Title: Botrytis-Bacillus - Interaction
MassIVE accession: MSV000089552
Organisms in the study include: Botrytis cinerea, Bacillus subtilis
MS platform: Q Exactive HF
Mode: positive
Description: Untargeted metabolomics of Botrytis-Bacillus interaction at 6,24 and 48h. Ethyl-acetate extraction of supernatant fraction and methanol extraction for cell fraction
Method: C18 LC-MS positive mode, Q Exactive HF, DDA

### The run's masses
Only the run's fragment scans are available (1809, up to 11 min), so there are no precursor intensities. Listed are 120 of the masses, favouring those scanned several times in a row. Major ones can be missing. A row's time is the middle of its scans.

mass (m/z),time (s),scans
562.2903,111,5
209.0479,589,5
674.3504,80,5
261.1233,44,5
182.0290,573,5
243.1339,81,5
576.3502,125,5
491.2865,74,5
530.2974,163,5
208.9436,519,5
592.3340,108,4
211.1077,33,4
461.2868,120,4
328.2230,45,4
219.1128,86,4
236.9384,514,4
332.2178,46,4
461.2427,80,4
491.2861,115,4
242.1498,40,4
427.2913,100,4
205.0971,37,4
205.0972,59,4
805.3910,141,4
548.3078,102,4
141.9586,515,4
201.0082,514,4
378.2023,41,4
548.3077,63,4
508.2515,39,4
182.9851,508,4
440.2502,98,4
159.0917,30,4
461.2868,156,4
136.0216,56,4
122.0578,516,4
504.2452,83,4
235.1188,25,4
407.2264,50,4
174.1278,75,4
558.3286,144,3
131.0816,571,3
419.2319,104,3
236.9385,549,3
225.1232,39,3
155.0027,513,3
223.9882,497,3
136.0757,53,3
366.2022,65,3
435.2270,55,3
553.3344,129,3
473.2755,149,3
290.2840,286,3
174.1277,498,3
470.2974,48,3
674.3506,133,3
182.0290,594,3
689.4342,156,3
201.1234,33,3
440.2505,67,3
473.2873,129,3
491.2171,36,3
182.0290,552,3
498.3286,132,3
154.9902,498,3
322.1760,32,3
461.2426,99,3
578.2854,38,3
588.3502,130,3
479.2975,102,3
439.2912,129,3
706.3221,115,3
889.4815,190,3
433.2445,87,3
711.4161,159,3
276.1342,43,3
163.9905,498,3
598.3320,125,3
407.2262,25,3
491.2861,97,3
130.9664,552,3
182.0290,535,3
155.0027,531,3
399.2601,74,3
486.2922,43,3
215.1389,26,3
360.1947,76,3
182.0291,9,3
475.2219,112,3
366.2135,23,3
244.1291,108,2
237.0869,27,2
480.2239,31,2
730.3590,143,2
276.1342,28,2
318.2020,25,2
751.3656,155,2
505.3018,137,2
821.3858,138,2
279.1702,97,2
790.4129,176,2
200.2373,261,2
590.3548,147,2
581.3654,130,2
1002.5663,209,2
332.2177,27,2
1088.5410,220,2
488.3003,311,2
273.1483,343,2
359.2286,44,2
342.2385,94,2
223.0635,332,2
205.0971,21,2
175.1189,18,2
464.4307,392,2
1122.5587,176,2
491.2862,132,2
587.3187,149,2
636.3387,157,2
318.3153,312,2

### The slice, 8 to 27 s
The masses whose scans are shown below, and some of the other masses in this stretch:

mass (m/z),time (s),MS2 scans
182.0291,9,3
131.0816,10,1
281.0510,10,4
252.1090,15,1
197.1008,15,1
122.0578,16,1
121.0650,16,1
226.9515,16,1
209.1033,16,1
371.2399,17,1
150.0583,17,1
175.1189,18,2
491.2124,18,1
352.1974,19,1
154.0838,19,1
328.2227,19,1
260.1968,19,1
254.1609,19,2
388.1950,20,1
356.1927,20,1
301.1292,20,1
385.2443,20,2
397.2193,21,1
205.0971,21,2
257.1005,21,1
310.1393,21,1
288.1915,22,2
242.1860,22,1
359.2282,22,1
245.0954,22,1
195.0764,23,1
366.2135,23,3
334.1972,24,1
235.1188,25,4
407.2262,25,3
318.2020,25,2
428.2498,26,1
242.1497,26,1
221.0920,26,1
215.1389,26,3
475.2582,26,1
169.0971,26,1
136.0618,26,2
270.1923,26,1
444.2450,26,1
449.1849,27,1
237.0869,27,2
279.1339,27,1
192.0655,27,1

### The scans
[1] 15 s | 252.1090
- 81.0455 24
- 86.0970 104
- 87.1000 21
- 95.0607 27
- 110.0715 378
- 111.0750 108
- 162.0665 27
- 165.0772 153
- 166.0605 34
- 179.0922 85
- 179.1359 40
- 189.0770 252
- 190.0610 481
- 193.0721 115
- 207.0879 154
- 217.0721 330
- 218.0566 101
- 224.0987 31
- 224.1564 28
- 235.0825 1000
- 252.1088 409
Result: C10H14N5O3+; most likely C10H13N5O3 as [M+H]+. No structure assigned. Class: Carboxylic acids and derivatives.
Candidates, with the chance of each: NC(=O)CC1NC(=O)C(Cc2cnc[nH]2)NC1=O as [M+H]+ (in silico): 20% | Asparaginyl-Histidine, NC(=O)CC(N)C(=O)NC(Cc1c[nH]cn1)C(=O)O as [M+H-H2O]+: 4% | something else: 76%
Peaks: 252.1088 = precursor | 235.0825 = C10H11N4O3+ (NH3 lost) | 217.0721 = C10H9N4O2+ (H2O + NH3 lost) | 207.0879 = C9H11N4O2+ (CH3NO lost) | 193.0721 = C8H9N4O2+ (C2H5NO lost) | 190.0610 = C9H8N3O2+ (CH6N2O lost) | 189.0770 = C9H9N4O+ (CH5NO2 lost) | 179.0922 = C8H11N4O+ (C2H3NO2 lost) | 165.0772 = C7H9N4O+ (C3H5NO2 lost) | 110.0715 = C5H8N3+

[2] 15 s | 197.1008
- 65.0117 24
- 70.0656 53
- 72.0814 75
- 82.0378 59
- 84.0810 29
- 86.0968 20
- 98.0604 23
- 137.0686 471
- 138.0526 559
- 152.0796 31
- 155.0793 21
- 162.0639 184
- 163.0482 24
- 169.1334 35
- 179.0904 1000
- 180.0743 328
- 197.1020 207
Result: Arginine, C6H14N4O2, [M+Na]+, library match (level 2). SMILES N=C(N)NCCCC(N)C(=O)O. Belongs to Organic acids and derivatives / Carboxylic acids and derivatives.
Peaks: 197.1020 = precursor | 180.0743 = C6H11N3NaO2+ (NH3 lost) | 179.0904 = C6H12N4NaO+ (H2O lost) | 155.0793 = C5H12N2NaO2+ (CH2N2 lost) | 138.0526 = C5H9NNaO2+ (CH5N3 lost) | 137.0686 = C5H10N2NaO+ (CH4N2O lost)

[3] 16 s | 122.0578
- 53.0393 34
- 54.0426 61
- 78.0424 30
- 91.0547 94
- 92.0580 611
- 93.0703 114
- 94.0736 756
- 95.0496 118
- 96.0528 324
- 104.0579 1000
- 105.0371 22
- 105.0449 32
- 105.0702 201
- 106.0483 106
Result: Likely inorganic or metal-containing ion. This scan alone may not settle the call.

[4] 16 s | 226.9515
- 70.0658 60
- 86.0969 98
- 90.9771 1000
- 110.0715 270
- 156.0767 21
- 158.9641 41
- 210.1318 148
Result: Likely salt cluster ion.

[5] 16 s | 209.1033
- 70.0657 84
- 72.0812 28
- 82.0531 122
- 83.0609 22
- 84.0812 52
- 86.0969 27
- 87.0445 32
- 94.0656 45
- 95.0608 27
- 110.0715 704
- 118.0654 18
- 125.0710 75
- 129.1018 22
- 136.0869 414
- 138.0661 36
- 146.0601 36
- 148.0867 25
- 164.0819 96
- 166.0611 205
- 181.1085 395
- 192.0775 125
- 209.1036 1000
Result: Ion formula C9H13N4O2+; adduct and structure open. Class: Carboxylic acids and derivatives.
Peaks: 209.1036 = precursor | 192.0775 = C9H10N3O2+ (NH3 lost) | 181.1085 = C8H13N4O+ (CO lost) | 166.0611 = C7H8N3O2+ (C2H5N lost) | 164.0819 = C8H10N3O+ (CH3NO lost) | 138.0661 = C6H8N3O+ (C3H5NO lost) | 136.0869 = C7H10N3+ (C2H3NO2 lost) | 125.0710 = C6H9N2O+ (C3H4N2O lost) | 110.0715 = C5H8N3+ (C4H5NO2 lost) | 94.0656 = C6H8N+ | 87.0445 = C4H7O2+ | 84.0812 = C5H10N+ | 70.0657 = C4H8N+

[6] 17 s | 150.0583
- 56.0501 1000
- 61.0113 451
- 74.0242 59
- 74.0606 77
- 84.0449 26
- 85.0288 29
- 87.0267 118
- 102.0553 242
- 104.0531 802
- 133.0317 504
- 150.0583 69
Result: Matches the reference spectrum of Methionine. Formula C5H11NO2S, ion [M+H]+, structure CSCCC(N)C(=O)O. (Carboxylic acids and derivatives).
Peaks: 150.0583 = precursor | 133.0317 = C5H9O2S+ (NH3 lost) | 104.0531 = C4H10NS+ (CH2O2 lost) | 102.0553 = C4H8NO2+ (CH4S lost) | 87.0267 = C4H7S+ (CH5NO2 lost) | 85.0288 = C4H5O2+ | 84.0449 = C4H6NO+ | 74.0606 = C3H8NO+ (C2H4OS lost) | 74.0242 = C2H4NO2+ (C3H8S lost) | 61.0113 = C2H5S+ (C3H7NO2 lost) | 56.0501 = C3H6N+ (C2H6O2S lost)

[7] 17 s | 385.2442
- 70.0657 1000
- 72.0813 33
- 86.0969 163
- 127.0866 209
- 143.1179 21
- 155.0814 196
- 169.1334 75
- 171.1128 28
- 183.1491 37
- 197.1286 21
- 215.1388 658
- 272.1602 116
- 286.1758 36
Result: C18H33N4O5+; most likely C18H32N4O5 as [M+H]+. No structure assigned. Class: Polypeptides.
Peaks: 272.1602 = C12H22N3O4+ | 215.1388 = C10H19N2O3+ | 169.1334 = C9H17N2O+ | 155.0814 = C7H11N2O2+ | 127.0866 = C6H11N2O+ | 86.0969 = C5H12N+ | 70.0657 = C4H8N+

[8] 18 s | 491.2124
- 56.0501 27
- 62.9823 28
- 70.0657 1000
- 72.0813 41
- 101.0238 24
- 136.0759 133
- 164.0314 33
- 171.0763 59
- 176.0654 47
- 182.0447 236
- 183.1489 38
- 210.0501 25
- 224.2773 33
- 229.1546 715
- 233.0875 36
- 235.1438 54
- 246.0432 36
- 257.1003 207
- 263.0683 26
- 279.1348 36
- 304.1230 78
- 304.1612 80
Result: Likely Cyclo(his-pro), O=C1C(Cc2cnc[nH]2)N=C(O)C2CCCN12 (C11H14N4O2, [2M+Na]+). Class: Carboxylic acids and derivatives. Another ion of the same compound would help confirm this.
Peaks: 235.1438 = C13H19N2O2+ | 229.1546 = C11H21N2O3+ | 171.0763 = C7H11N2O3+ | 136.0759 = C8H10NO+ | 72.0813 = C4H10N+ | 70.0657 = C4H8N+ pyrrolinium (proline/pyrrolidine immonium)

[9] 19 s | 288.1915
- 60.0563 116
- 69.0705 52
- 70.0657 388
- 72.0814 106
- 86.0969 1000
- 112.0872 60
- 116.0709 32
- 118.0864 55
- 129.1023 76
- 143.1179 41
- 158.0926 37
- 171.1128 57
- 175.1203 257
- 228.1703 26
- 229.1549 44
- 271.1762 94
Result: Ion formula probably C13H26N3O4+. This spectrum alone may not be enough to confirm it.
Peaks: 229.1549 = C11H21N2O3+ (C2H5NO lost) | 171.1128 = C8H15N2O2+ | 143.1179 = C7H15N2O+ | 129.1023 = C6H13N2O+ | 118.0864 = C5H12NO2+ | 112.0872 = C5H10N3+ | 86.0969 = C5H12N+ | 72.0814 = C4H10N+ | 70.0657 = C4H8N+ | 69.0705 = C5H9+

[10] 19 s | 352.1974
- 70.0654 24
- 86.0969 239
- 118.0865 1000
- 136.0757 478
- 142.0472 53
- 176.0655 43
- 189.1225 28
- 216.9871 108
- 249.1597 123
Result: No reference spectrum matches. No formula scored well. Low-mass fragments fit 136.0757 C8H10NO+, 118.0865 C5H12NO2+, 86.0969 C5H12N+. Often a marker: 136.0757 (tyrosine immonium), 86.0969 (leucine or isoleucine immonium); isomers are possible.

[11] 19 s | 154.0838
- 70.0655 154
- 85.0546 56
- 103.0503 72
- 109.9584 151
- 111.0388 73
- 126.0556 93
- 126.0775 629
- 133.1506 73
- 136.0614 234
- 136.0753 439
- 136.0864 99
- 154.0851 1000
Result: Ion formula C6H13NNaO2+; adduct and structure open. Another ion of the same compound would help confirm this.

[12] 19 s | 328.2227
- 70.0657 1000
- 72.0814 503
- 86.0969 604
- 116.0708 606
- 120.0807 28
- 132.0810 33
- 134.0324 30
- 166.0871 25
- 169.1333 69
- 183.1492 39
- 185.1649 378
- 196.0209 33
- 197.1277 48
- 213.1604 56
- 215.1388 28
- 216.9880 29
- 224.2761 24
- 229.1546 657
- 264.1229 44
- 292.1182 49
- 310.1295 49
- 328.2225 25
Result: C16H30N3O4+; most likely C16H29N3O4 as [M+H]+. No structure assigned. Class: Carboxylic acids and derivatives.
Candidates for C16H29N3O4 [M+H]+, with the chance of each: Ile-Val-Pro, CCC(C)C(N)C(=O)NC(C(=O)N1CCCC1C(=O)O)C(C)C: 14% | Leu-Val-Pro, CC(C)CC(N)C(=O)NC(C(=O)N1CCCC1C(=O)O)C(C)C: 6% | Val-Ile-Pro, CCC(C)C(NC(=O)C(N)C(C)C)C(=O)N1CCCC1C(=O)O: 6% | something else: 74%
Peaks: 328.2225 = precursor | 229.1546 = C11H21N2O3+ (C5H9NO lost) | 213.1604 = C11H21N2O2+ | 185.1649 = C10H21N2O+ | 169.1333 = C9H17N2O+ | 116.0708 = C5H10NO2+ | 86.0969 = C5H12N+ | 72.0814 = C4H10N+ | 70.0657 = C4H8N+

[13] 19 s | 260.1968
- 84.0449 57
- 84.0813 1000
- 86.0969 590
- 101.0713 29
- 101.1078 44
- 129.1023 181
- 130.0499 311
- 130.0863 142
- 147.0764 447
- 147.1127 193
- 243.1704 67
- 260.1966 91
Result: C12H26N3O3+; most likely C12H25N3O3 as [M+H]+. No structure assigned. Class: Carboxylic acids and derivatives.
Candidates for C12H25N3O3 [M+H]+, with the chance of each: Lysyl-Isoleucine, CCC(C)C(NC(=O)C(N)CCCCN)C(=O)O: 9% | isoleucyl-lysine, CCC(C)C(N)C(=O)NC(CCCCN)C(=O)O: 5% | H-Lys-Leu-OH, CC(C)CC(NC(=O)C(N)CCCCN)C(=O)O: 5% | 6-amino-2-(2-aminohexanoylamino)hexanoic acid, CCCCC(N)C(=O)NC(CCCCN)C(=O)O: 3% | something else: 78%
Peaks: 260.1966 = precursor | 243.1704 = C12H23N2O3+ (NH3 lost) | 147.1127 = C6H15N2O2+ | 147.0764 = C5H11N2O3+ | 130.0863 = C6H12NO2+ | 130.0499 = C5H8NO3+ | 129.1023 = C6H13N2O+ | 101.1078 = C5H13N2+ | 86.0969 = C5H12N+ | 84.0813 = C5H10N+ | 84.0449 = C4H6NO+

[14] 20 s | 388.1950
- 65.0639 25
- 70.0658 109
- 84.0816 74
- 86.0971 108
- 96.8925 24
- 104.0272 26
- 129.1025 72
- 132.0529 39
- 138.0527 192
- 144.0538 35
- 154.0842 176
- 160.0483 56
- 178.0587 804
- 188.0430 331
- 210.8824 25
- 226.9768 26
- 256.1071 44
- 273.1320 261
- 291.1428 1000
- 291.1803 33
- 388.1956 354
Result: [M+Na]+ of C17H27N5O4; a weak lead is CC(C)CC(N)C(=O)NC(Cc1cnc[nH]1)C(=O)N1CCCC1C(=O)O or something close to it.
Candidates for C17H27N5O4 [M+Na]+, with the chance of each: CC(C)CC(N)C(=O)NC(Cc1cnc[nH]1)C(=O)N1CCCC1C(=O)O: 9% | CCC(C)C(N)C(=O)NC(Cc1cnc[nH]1)C(=O)N1CCCC1C(=O)O: 6% | something else: 85%
Peaks: 388.1956 = precursor | 291.1428 = C12H20N4NaO3+ (C5H7NO lost) | 273.1320 = C12H18N4NaO2+ | 188.0430 = C7H7N3NaO2+ | 178.0587 = C6H9N3NaO2+ | 160.0483 = C6H7N3NaO+ | 154.0842 = C6H13NNaO2+ | 138.0527 = C5H9NNaO2+ | 129.1025 = C6H13N2O+ | 86.0971 = C5H12N+ | 84.0816 = C5H10N+ | 70.0658 = C4H8N+

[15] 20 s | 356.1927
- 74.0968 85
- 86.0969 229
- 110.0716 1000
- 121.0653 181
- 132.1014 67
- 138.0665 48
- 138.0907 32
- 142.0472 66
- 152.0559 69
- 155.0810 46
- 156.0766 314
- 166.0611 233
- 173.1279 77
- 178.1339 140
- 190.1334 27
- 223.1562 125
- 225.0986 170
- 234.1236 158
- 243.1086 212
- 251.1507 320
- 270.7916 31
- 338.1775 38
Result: [M+H]+ of C15H25N5O5; a weak lead is CC(C)CC(N)C(=O)NC(Cc1cnc[nH]1)C(=O)NC(CO)C(=O)O or something close to it. Class: Polypeptides.
Candidates for C15H25N5O5 [M+H]+, with the chance of each: CC(C)CC(N)C(=O)NC(Cc1cnc[nH]1)C(=O)NC(CO)C(=O)O: 24% | something else: 76%
Peaks: 251.1507 = C12H19N4O2+ | 243.1086 = C9H15N4O4+ | 234.1236 = C12H16N3O2+ | 225.0986 = C9H13N4O3+ | 223.1562 = C11H19N4O+ | 178.1339 = C10H16N3+ | 173.1279 = C8H17N2O2+ | 166.0611 = C7H8N3O2+ | 156.0766 = C6H10N3O2+ | 155.0810 = C7H11N2O2+ | 138.0665 = C6H8N3O+ | 132.1014 = C6H14NO2+ | 121.0653 = C8H9O+ | 110.0716 = C5H8N3+ | 86.0969 = C5H12N+ | 74.0968 = C4H12N+

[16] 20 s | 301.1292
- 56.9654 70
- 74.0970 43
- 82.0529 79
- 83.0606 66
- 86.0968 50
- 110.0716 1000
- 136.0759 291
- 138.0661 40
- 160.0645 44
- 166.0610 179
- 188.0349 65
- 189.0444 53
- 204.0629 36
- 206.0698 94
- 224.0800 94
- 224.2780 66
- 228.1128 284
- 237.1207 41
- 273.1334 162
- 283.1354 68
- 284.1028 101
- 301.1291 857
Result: C15H17N4O3+; most likely C15H16N4O3 as [M+H]+. No structure assigned. Class: Carboxylic acids and derivatives.
Candidates, with the chance of each: O=C1NC(Cc2cnc[nH]2)C(=O)NC1Cc1ccc(O)cc1 as [M+H]+ (in silico): 19% | YH dipeptide, NC(Cc1ccc(O)cc1)C(=O)NC(Cc1cnc[nH]1)C(=O)O as [M+H-H2O]+: 5% | something else: 76%
Peaks: 301.1291 = precursor | 284.1028 = C15H14N3O3+ (NH3 lost) | 228.1128 = C13H14N3O+ (C2H3NO2 lost) | 188.0349 = C10H6NO3+ | 166.0610 = C7H8N3O2+ | 136.0759 = C8H10NO+ | 110.0716 = C5H8N3+ | 86.0968 = C5H12N+ | 83.0606 = C4H7N2+

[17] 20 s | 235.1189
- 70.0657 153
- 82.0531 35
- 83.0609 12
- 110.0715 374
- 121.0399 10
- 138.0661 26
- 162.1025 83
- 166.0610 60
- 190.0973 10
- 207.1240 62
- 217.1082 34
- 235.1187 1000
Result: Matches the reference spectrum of Cyclo(his-pro). Formula C11H14N4O2, ion [M+H]+, structure O=C1NC(Cc2cnc[nH]2)C(=O)N2CCCC12. Compound class: Organic acids and derivatives / Carboxylic acids and derivatives.
Peaks: 235.1187 = precursor | 217.1082 = C11H13N4O+ (H2O lost) | 207.1240 = C10H15N4O+ (CO lost) | 190.0973 = C10H12N3O+ (CH3NO lost) | 166.0610 = C7H8N3O2+ (C4H7N lost) | 162.1025 = C9H12N3+ (C2H3NO2 lost) | 138.0661 = C6H8N3O+ (C5H7NO lost) | 110.0715 = C5H8N3+ | 70.0657 = C4H8N+

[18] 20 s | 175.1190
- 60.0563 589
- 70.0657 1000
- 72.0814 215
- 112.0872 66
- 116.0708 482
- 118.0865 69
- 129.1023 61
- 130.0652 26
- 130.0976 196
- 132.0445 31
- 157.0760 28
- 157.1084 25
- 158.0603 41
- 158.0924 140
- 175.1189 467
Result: Appears at about the same time as scan 2, and together they fit one molecule, C6H14N4O2, as [M+Na]+ there and [M+H]+ here. That would make the ion C6H15N4O2+.
Peaks: 175.1189 = precursor | 158.0924 = C6H12N3O2+ (NH3 lost) | 130.0976 = C5H12N3O+ (CH3NO lost) | 118.0865 = C5H12NO2+ (CH3N3 lost) | 116.0708 = C5H10NO2+ (CH5N3 lost) | 112.0872 = C5H10N3+ (CH5NO2 lost) | 72.0814 = C4H10N+ | 70.0657 = C4H8N+

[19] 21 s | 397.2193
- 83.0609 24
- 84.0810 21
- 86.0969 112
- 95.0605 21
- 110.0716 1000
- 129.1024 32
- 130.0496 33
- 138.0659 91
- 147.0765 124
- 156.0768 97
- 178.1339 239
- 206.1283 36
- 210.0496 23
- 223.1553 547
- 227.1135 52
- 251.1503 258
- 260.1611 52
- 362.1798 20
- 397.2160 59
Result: [M+H]+ of C17H28N6O5; a weak lead is CC(C)CC(NC(=O)C(N)Cc1cnc[nH]1)C(=O)NC(CCC(N)=O)C(=O)O or something close to it. Class: Polypeptides.
Candidates for C17H28N6O5 [M+H]+, with the chance of each: CC(C)CC(NC(=O)C(N)Cc1cnc[nH]1)C(=O)NC(CCC(N)=O)C(=O)O: 6% | CCC(C)C(NC(=O)C(N)Cc1cnc[nH]1)C(=O)NC(CCC(N)=O)C(=O)O: 4% | something else: 90%
Peaks: 397.2160 = precursor | 260.1611 = C11H22N3O4+ | 251.1503 = C12H19N4O2+ | 227.1135 = C9H15N4O3+ | 178.1339 = C10H16N3+ | 156.0768 = C6H10N3O2+ | 147.0765 = C5H11N2O3+ | 138.0659 = C6H8N3O+ | 110.0716 = C5H8N3+ | 86.0969 = C5H12N+

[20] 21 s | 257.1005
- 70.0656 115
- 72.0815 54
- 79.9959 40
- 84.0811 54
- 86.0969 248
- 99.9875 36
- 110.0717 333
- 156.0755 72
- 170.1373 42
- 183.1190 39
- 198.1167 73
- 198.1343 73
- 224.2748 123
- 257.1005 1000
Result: Elutes with scan 8, and together they fit one molecule, C11H14N4O2, as [2M+Na]+ there and [M+Na]+ here. Likely Cyclo(his-pro), O=C1C(Cc2cnc[nH]2)N=C(O)C2CCCN12 (C11H14N4O2, [M+Na]+). Class: Carboxylic acids and derivatives. Another ion of the same compound would help confirm this.
Peaks: 257.1005 = precursor | 110.0717 = C5H8N3+ histidine immonium | 86.0969 = C5H12N+ | 84.0811 = C5H10N+ | 72.0815 = C4H10N+ | 70.0656 = C4H8N+ pyrrolinium (proline/pyrrolidine immonium)

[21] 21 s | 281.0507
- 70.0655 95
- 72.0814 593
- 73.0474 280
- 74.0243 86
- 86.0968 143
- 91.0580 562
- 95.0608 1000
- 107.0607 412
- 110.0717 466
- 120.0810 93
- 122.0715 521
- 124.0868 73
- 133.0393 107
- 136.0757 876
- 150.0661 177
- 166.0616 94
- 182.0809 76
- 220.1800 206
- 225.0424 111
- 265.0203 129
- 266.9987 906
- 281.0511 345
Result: Likely metal adduct ion. This scan alone may not settle the call.

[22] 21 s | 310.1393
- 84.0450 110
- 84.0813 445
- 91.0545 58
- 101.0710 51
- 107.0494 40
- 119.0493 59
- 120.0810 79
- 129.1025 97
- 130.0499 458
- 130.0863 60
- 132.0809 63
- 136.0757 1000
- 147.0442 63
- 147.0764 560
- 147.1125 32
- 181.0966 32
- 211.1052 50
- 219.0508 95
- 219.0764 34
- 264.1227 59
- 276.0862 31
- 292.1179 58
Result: [M+H]+ of C14H19N3O5; probably tyrosylglutamine, NC(=O)CCC(NC(=O)C(N)Cc1ccc(O)cc1)C(=O)O or a near isomer. Class: Carboxylic acids and derivatives.
Peaks: 147.0764 = C5H11N2O3+ | 147.0442 = C9H7O2+ | 136.0757 = C8H10NO+ | 132.0809 = C9H10N+ | 130.0863 = C6H12NO2+ | 130.0499 = C5H8NO3+ | 129.1025 = C6H13N2O+ | 120.0810 = C8H10N+ | 119.0493 = C8H7O+ | 101.0710 = C4H9N2O+ | 91.0545 = C7H7+ | 84.0813 = C5H10N+ | 84.0450 = C4H6NO+

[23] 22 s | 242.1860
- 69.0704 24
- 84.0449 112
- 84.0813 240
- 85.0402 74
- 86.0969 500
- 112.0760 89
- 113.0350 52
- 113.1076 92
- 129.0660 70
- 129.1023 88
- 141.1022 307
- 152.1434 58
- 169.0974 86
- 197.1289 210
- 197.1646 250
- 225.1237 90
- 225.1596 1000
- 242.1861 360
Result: Ion formula C12H24N3O2+; adduct and structure open. Class: Carboximidic acids and derivatives.
Candidates for C12H23N3O2 [M+H]+, with the chance of each: 3-(4-aminobutyl)-6-(2-methylpropyl)piperazine-2,5-dione, CC(C)CC1NC(=O)C(CCCCN)NC1=O: 24% | 3-(4-aminobutyl)-6-[(2S)-butan-2-yl]piperazine-2,5-dione, CCC(C)C1NC(=O)C(CCCCN)NC1=O (in silico): 4% | something else: 72%
Peaks: 242.1861 = precursor | 225.1596 = C12H21N2O2+ (NH3 lost) | 197.1646 = C11H21N2O+ (CH3NO lost) | 197.1289 = C10H17N2O2+ (C2H7N lost) | 169.0974 = C8H13N2O2+ (C4H11N lost) | 152.1434 = C10H18N+ (C2H6N2O2 lost) | 141.1022 = C7H13N2O+ | 129.1023 = C6H13N2O+ | 129.0660 = C5H9N2O2+ | 113.1076 = C6H13N2+ | 113.0350 = C4H5N2O2+ | 112.0760 = C6H10NO+ | 86.0969 = C5H12N+ | 85.0402 = C3H5N2O+ | 84.0813 = C5H10N+ | 84.0449 = C4H6NO+

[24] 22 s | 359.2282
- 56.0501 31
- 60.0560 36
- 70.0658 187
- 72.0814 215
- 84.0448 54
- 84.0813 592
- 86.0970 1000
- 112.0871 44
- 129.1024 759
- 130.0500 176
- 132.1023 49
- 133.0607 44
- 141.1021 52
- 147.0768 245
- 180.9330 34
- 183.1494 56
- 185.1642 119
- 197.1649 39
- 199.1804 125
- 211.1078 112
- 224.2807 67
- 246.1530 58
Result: C16H31N4O5+; most likely C16H30N4O5 as [M+H]+. No structure assigned. Class: Polypeptides.
Peaks: 211.1078 = C10H15N2O3+ | 199.1804 = C11H23N2O+ | 185.1642 = C10H21N2O+ | 183.1494 = C10H19N2O+ | 147.0768 = C5H11N2O3+ | 141.1021 = C7H13N2O+ | 133.0607 = C4H9N2O3+ | 132.1023 = C6H14NO2+ | 130.0500 = C5H8NO3+ | 129.1024 = C6H13N2O+ | 112.0871 = C5H10N3+ | 86.0970 = C5H12N+ | 84.0813 = C5H10N+ | 84.0448 = C4H6NO+ | 72.0814 = C4H10N+ | 70.0658 = C4H8N+

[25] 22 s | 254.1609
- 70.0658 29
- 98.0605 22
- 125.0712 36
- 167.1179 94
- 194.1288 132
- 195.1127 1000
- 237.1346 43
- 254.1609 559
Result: [M+H]+ of C11H19N5O2; a weak lead is Verpacamide A, NC(N)=NCCCC1NC(=O)C2CCCN2C1=O or something close to it. Class: Carboxylic acids and derivatives.
Peaks: 254.1609 = precursor | 237.1346 = C11H17N4O2+ (NH3 lost) | 195.1127 = C10H15N2O2+ (CH5N3 lost) | 194.1288 = C10H16N3O+ (CH4N2O lost) | 167.1179 = C9H15N2O+ (C2H5N3O lost)

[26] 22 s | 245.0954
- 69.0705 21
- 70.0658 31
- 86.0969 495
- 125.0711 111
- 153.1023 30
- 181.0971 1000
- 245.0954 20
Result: C10H17N2O3S+; most likely C10H16N2O3S as [M+H]+. No structure assigned. Class: Carboxylic acids and derivatives.
Candidates for C10H16N2O3S [M+H]+, with the chance of each: Cyclo(L-Pro-OMet), C[S+]([O-])CCC1NC(=O)C2CCCN2C1=O: 50% | something else: 50%
Peaks: 245.0954 = precursor | 181.0971 = C9H13N2O2+ (CH4OS lost) | 125.0711 = C6H9N2O+ | 86.0969 = C5H12N+

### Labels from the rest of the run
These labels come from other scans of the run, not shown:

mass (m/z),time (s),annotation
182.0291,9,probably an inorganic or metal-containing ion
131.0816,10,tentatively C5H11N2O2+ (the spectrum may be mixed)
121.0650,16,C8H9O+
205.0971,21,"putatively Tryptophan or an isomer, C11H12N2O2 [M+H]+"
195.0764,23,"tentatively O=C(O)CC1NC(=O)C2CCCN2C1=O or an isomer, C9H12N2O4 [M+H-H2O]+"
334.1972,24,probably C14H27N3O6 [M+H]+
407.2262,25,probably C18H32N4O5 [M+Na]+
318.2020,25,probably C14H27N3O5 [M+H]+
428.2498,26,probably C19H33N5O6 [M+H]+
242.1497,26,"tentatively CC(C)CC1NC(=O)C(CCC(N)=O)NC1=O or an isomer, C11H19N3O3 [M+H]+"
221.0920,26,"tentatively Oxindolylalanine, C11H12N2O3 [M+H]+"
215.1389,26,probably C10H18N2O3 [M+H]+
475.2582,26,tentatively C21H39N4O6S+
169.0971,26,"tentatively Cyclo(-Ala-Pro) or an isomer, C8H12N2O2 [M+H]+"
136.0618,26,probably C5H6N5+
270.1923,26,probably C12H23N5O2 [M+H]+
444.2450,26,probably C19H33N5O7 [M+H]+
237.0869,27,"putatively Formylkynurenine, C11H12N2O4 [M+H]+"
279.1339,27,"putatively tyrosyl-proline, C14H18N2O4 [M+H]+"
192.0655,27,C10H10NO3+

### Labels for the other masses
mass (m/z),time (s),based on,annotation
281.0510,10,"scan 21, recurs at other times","probably a metal adduct ion (perhaps background, or a peak's tail)"
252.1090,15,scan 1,probably C10H13N5O3 [M+H]+
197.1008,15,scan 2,"putatively Arginine, C6H14N4O2 [M+Na]+"
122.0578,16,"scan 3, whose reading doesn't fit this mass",unlabelled
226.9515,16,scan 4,probably a salt cluster ion
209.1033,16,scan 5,C9H13N4O2+
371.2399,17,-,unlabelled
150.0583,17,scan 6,"putatively Methionine, C5H11NO2S [M+H]+"
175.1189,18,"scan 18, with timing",probably [M+H]+ of the molecule that gives 197.1008 (putatively Arginine)
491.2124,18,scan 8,"likely Cyclo(his-pro), C11H14N4O2 [2M+Na]+"
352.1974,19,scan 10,unlabelled
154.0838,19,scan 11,probably C6H13NNaO2+
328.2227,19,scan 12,probably C16H29N3O4 [M+H]+
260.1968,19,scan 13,probably C12H25N3O3 [M+H]+
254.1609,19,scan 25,"tentatively Verpacamide A or an isomer, C11H19N5O2 [M+H]+"
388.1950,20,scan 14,"tentatively CC(C)CC(N)C(=O)NC(Cc1cnc[nH]1)C(=O)N1CCCC1C(=O)O or an isomer, C17H27N5O4 [M+Na]+"
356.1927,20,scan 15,"tentatively CC(C)CC(N)C(=O)NC(Cc1cnc[nH]1)C(=O)NC(CO)C(=O)O or an isomer, C15H25N5O5 [M+H]+"
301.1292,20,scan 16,probably C15H16N4O3 [M+H]+
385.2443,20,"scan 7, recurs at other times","probably C18H32N4O5 [M+H]+ (perhaps background, or a peak's tail)"
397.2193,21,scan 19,"tentatively CC(C)CC(NC(=O)C(N)Cc1cnc[nH]1)C(=O)NC(CCC(N)=O)C(=O)O or an isomer, C17H28N6O5 [M+H]+"
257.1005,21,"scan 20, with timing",probably [M+Na]+ of the molecule that gives 235.1188 (putatively Cyclo(his-pro))
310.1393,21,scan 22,"likely tyrosylglutamine or an isomer, C14H19N3O5 [M+H]+"
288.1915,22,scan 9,tentatively C13H26N3O4+
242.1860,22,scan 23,C12H24N3O2+
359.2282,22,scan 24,probably C16H30N4O5 [M+H]+
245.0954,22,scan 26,probably C10H16N2O3S [M+H]+
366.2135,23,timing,probably [M+H]+ of the molecule that gives 388.1950 (C17H27N5O4)
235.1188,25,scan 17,"putatively Cyclo(his-pro), C11H14N4O2 [M+H]+"
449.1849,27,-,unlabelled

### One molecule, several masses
- At 15 s, 2 masses probably come from one molecule, putatively Arginine (C6H14N4O2): 197.1008 [M+Na]+ and 175.1189 [M+H]+.
- At 20 s, 2 masses probably come from one molecule, tentatively CC(C)CC(N)C(=O)NC(Cc1cnc[nH]1)C(=O)N1CCCC1C(=O)O or an isomer (C17H27N5O4): 388.1950 [M+Na]+ and 366.2135 [M+H]+.
- At 25 s, 2 masses probably come from one molecule, putatively Cyclo(his-pro) (C11H14N4O2): 235.1188 [M+H]+ and 257.1005 [M+Na]+.